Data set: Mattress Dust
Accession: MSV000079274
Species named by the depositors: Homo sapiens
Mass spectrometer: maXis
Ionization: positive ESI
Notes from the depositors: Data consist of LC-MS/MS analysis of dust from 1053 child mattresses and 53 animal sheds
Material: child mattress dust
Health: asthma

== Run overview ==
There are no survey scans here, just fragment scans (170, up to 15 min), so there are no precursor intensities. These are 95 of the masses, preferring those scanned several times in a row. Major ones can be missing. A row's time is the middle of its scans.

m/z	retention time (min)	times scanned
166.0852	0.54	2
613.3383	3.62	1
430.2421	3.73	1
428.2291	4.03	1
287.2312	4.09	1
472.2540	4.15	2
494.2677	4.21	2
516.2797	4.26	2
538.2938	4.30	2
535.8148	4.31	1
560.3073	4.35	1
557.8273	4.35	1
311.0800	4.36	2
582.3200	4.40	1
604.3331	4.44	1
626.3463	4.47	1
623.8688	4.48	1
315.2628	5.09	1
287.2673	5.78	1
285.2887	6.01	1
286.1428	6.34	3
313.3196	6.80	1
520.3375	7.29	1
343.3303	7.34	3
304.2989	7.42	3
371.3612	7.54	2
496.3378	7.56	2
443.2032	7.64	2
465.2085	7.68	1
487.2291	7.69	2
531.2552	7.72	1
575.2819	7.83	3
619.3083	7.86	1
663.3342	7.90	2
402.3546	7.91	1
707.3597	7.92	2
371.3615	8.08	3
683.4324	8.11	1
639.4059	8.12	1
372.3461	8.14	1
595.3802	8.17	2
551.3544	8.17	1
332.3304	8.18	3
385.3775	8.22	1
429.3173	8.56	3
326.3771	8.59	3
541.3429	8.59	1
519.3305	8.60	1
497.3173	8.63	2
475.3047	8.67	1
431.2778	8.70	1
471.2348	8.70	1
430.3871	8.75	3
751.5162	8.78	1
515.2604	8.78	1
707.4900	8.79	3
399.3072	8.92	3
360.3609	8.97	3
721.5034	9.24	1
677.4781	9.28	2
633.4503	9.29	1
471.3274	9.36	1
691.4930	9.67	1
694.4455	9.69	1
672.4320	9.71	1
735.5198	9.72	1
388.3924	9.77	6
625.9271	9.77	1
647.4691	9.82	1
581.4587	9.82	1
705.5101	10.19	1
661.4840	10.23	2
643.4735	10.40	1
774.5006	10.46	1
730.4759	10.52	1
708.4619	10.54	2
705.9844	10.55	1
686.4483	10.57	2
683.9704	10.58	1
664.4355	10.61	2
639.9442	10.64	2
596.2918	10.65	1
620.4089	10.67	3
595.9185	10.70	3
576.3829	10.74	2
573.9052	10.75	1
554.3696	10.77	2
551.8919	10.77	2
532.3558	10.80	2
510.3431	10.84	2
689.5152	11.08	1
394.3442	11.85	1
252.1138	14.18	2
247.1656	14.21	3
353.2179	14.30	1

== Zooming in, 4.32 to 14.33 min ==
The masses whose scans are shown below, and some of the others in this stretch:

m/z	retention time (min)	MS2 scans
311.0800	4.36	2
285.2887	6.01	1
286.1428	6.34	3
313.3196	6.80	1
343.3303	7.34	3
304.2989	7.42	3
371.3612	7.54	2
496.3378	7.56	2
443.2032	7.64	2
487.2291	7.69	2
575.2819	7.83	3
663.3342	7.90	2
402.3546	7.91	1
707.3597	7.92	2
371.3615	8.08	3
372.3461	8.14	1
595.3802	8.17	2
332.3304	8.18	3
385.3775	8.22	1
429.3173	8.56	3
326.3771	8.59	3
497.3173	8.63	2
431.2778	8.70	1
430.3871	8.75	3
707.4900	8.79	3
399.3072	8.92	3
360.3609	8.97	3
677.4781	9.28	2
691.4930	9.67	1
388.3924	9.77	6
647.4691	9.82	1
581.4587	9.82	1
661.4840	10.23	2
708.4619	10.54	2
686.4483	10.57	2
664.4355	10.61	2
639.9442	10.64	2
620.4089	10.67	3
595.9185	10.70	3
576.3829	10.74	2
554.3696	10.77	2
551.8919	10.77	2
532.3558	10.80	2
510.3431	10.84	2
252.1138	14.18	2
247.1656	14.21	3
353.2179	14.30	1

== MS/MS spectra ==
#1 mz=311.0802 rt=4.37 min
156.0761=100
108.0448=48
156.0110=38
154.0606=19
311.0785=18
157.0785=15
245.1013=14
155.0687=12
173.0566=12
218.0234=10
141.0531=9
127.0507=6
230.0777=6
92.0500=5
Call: Likely Sulfadimethoxine, COc1cc(NS(=O)(=O)c2ccc(N)cc2)nc(OC)n1 (C12H14N4O4S, [M+H]+).
Chance of each structure for C12H14N4O4S [M+H]+:
  Sulfadimethoxine, COc1cc(NS(=O)(=O)c2ccc(N)cc2)nc(OC)n1 78%
  sulphamoprine, COc1cc(OC)nc(NS(=O)(=O)c2ccc(N)cc2)n1 9%
  Sulfadoxine, COc1ncnc(NS(=O)(=O)c2ccc(N)cc2)c1OC 5%
  not listed 8%
Peak formulas, by exact mass:
  311.0785 C12H15N4O4S+ (precursor)
  245.1013 C12H13N4O2+ loss of H2O2S
  218.0234 C6H8N3O4S+ loss of C6H7N
  173.0566 C6H9N2O4+
  156.0761 C6H10N3O2+
  156.0110 C6H6NO2S+
  154.0606 C6H8N3O2+
  127.0507 C5H7N2O2+
  108.0448 C6H6NO+
  92.0500 C6H6N+

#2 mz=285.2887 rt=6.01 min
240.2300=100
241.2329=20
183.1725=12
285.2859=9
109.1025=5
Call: [M+H]+ of C17H36N2O; probably N-[3-(Dimethylamino)propyl]dodecanamide, CCCCCCCCCCCC(=O)NCCCN(C)C or a near isomer.
Peak formulas, by exact mass:
  240.2300 C15H30NO+ loss of C2H7N
  183.1725 C12H23O+
  109.1025 C8H13+

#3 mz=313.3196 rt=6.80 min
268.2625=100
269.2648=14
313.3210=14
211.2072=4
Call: [M+H]+ of C19H40N2O; probably N-[3-(dimethylamino)propyl]tetradecanamide, CCCCCCCCCCCCCC(=O)NCCCN(C)C or a near isomer. Class: Fatty Acyls.
Peak formulas, by exact mass:
  313.3210 C19H41N2O+ (precursor)
  268.2625 C17H34NO+ loss of C2H7N
  211.2072 C14H27O+

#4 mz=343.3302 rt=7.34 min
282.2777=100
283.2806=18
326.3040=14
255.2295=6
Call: Likely formula C20H42N2O2 ([M+H]+, ion C20H43N2O2+).
Peak formulas, by exact mass:
  326.3040 C20H40NO2+ loss of NH3
  282.2777 C18H36NO+ loss of C2H7NO
  255.2295 C16H31O2+ loss of C4H12N2

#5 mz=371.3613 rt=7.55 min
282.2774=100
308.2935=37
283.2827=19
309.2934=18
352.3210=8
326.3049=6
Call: Ion formula probably C22H47N2O2+. A better scan would help confirm this.
Peak formulas, by exact mass:
  326.3049 C20H40NO2+ loss of C2H7N
  309.2934 C19H37N2O+
  308.2935 C20H38NO+
  282.2774 C18H36NO+ loss of C4H11NO

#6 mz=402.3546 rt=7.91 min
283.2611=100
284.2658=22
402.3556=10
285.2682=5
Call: [M]+ of C23H48NO4; probably 2-hexadecanoyloxyethyl-bis(2-hydroxyethyl)-methylazanium, CCCCCCCCCCCCCCCC(=O)OCC[N+](C)(CCO)CCO or a near isomer.
Peak formulas, by exact mass:
  402.3556 C23H48NO4+ (precursor)
  283.2611 C18H35O2+

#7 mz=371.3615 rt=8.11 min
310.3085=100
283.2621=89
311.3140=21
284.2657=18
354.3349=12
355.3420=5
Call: Likely formula C22H46N2O2 ([M+H]+, ion C22H47N2O2+).
Peak formulas, by exact mass:
  354.3349 C22H44NO2+ loss of NH3
  310.3085 C20H40NO+ loss of C2H7NO
  283.2621 C18H35O2+ loss of C4H12N2

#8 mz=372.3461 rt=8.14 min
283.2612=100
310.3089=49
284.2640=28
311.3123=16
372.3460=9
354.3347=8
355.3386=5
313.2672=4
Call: Likely formula C22H45NO3 ([M+H]+, ion C22H46NO3+).
Chance of each structure for C22H46NO3 [M]+:
  2-hexadecanoyloxyethyl-(2-hydroxyethyl)-dimethylazanium, CCCCCCCCCCCCCCCC(=O)OCC[N+](C)(C)CCO 11%
  not listed 89%
Peak formulas, by exact mass:
  372.3460 C22H46NO3+ (precursor)
  354.3347 C22H44NO2+ loss of H2O
  310.3089 C20H40NO+ loss of C2H6O2
  283.2612 C18H35O2+ loss of C4H11NO

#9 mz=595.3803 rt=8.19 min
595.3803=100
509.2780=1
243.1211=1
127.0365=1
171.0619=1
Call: Ion formula probably C33H55O9+.
Chance of each structure for C33H54O9 [M+H]+:
  CC(C)CCC(O)C(C)C1C(OC2OC(CO)C(O)C(O)C2O)CC2C3CC=C4CC(O)CCC4(C)C3CC(=O)C21C 23%
  not listed 77%
Peak formulas, by exact mass:
  595.3803 C33H55O9+ (precursor)
  509.2780 C27H41O9+ loss of C6H14
  243.1211 C12H19O5+

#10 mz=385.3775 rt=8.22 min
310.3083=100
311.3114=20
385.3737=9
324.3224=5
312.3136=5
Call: Ion formula probably C23H49N2O2+. A better scan would help confirm this.
Chance of each structure for C23H48N2O2 [M+H]+:
  N,N-dimethyl-3-(octadecanoylamino)propan-1-amine oxide, CCCCCCCCCCCCCCCCCC(=O)NCCC[N+](C)(C)[O-] 31%
  not listed 69%
Peak formulas, by exact mass:
  324.3224 C21H42NO+ loss of C2H7NO
  310.3083 C20H40NO+ loss of C3H9NO

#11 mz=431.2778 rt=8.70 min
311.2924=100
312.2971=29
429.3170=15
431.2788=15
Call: The ion is C26H39O5+. A better scan would help confirm this.

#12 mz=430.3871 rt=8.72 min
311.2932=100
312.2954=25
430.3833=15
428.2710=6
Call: Tentatively bis(2-hydroxyethyl)-methyl-(2-octadecanoyloxyethyl)azanium, CCCCCCCCCCCCCCCCCC(=O)OCC[N+](C)(CCO)CCO or a related isomer (C25H52NO4, [M]+).
Peak formulas, by exact mass:
  311.2932 C20H39O2+

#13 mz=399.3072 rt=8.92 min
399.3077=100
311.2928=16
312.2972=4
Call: Tentatively 2-[2-[2-(2-tridecan-7-yloxyethoxy)ethoxy]ethoxy]ethanol, CCCCCCC(CCCCCC)OCCOCCOCCOCCO or a related isomer (C21H44O5, [M+Na]+). This ion alone may not settle the call.
Peak formulas, by exact mass:
  399.3077 C21H44NaO5+ (precursor)
  311.2928 C20H39O2+

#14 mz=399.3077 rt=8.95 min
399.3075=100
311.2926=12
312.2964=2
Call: Tentatively 2-[2-[2-(2-tridecan-7-yloxyethoxy)ethoxy]ethoxy]ethanol, CCCCCCC(CCCCCC)OCCOCCOCCOCCO or a related isomer (C21H44O5, [M+Na]+). This ion alone may not settle the call.
Peak formulas, by exact mass:
  399.3075 C21H44NaO5+ (precursor)
  311.2926 C20H39O2+

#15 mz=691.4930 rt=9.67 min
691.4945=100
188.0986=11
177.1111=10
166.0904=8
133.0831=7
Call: Ion formula probably C35H72NaO11+. A better scan would help confirm this.

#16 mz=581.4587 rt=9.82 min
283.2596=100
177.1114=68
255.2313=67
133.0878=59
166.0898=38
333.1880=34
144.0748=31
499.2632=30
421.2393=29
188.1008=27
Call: Ion formula probably C31H65O9+. A better scan would help confirm this. Some main peaks are unassigned, so the spectrum may be mixed.

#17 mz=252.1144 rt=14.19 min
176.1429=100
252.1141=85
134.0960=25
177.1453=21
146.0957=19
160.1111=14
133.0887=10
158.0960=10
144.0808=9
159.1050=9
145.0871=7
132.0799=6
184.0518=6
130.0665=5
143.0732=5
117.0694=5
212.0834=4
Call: Formula candidates: C14H19ClNO+, score 0.42. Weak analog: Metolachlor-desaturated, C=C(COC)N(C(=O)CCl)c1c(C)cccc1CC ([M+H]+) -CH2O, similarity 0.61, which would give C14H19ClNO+.

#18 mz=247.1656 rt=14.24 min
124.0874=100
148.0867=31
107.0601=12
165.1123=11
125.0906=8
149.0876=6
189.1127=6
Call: Ion formula probably C12H19N6+.
Peak formulas, by exact mass:
  189.1127 C10H13N4+ loss of C2H6N2
  165.1123 C8H13N4+ loss of C4H6N2
  148.0867 C8H10N3+ loss of C4H9N3
  124.0874 C6H10N3+
  107.0601 C6H7N2+

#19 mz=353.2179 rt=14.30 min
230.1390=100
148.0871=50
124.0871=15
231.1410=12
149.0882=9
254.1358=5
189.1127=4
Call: Formula candidates: C17H29N4O4+, score 0.22.

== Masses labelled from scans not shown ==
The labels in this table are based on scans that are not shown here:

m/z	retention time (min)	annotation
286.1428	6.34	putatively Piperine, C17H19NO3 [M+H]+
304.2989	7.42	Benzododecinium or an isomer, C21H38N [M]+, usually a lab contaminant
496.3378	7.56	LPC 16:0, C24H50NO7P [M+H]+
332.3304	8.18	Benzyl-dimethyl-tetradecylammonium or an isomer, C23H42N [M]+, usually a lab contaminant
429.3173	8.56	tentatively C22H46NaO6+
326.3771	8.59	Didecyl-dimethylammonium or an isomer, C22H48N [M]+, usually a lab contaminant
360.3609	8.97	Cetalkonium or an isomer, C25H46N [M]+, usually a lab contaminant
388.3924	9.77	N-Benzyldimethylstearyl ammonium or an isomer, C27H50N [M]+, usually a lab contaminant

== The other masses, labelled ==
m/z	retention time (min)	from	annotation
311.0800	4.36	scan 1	likely Sulfadimethoxine, C12H14N4O4S [M+H]+, often an added standard
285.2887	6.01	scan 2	likely N-[3-(Dimethylamino)propyl]dodecanamide or an isomer, C17H36N2O [M+H]+, usually a lab contaminant
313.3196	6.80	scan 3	likely N-[3-(dimethylamino)propyl]tetradecanamide or an isomer, C19H40N2O [M+H]+, usually a lab contaminant
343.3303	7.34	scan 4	probably C20H42N2O2 [M+H]+
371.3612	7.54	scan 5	tentatively C22H47N2O2+
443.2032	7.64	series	probably an ethoxylated polymer, in a series with steps of C2H4O
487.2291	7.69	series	probably an ethoxylated polymer, in a series with steps of C2H4O
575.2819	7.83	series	probably an ethoxylated polymer, in a series with steps of C2H4O
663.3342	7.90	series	probably an ethoxylated polymer, in a series with steps of C2H4O
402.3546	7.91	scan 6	likely 2-hexadecanoyloxyethyl-bis(2-hydroxyethyl)-methylazanium or an isomer, C23H48NO4 [M]+, usually a lab contaminant
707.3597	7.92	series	probably an ethoxylated polymer, in a series with steps of C2H4O
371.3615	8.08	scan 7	probably C22H46N2O2 [M+H]+
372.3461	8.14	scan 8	probably C22H45NO3 [M+H]+
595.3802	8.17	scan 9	tentatively C33H55O9+, in a PEG-type series, so probably a contaminant
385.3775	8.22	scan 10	tentatively C23H49N2O2+
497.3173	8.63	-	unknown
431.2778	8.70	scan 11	probably C26H39O5+
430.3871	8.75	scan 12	tentatively bis(2-hydroxyethyl)-methyl-(2-octadecanoyloxyethyl)azanium or an isomer, C25H52NO4 [M]+, usually a lab contaminant
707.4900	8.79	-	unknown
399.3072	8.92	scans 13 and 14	tentatively 2-[2-[2-(2-tridecan-7-yloxyethoxy)ethoxy]ethoxy]ethanol or an isomer, C21H44O5 [M+Na]+, usually a lab contaminant
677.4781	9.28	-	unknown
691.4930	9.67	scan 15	tentatively C35H72NaO11+
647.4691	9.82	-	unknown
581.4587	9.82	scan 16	tentatively C31H65O9+ (the spectrum may be mixed)
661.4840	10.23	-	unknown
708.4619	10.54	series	probably an ethoxylated polymer, in a series with steps of C2H4O
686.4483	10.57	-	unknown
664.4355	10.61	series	probably an ethoxylated polymer, in a series with steps of C2H4O
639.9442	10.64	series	probably an ethoxylated polymer, in a series with steps of C2H4O
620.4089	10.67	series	probably an ethoxylated polymer, in a series with steps of C2H4O
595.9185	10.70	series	probably an ethoxylated polymer, in a series with steps of C2H4O
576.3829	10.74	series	probably an ethoxylated polymer, in a series with steps of C2H4O
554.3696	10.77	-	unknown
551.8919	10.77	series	probably an ethoxylated polymer, in a series with steps of C2H4O
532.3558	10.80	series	probably an ethoxylated polymer, in a series with steps of C2H4O
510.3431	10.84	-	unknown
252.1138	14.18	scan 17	unknown
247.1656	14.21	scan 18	tentatively C12H19N6+
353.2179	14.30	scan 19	unknown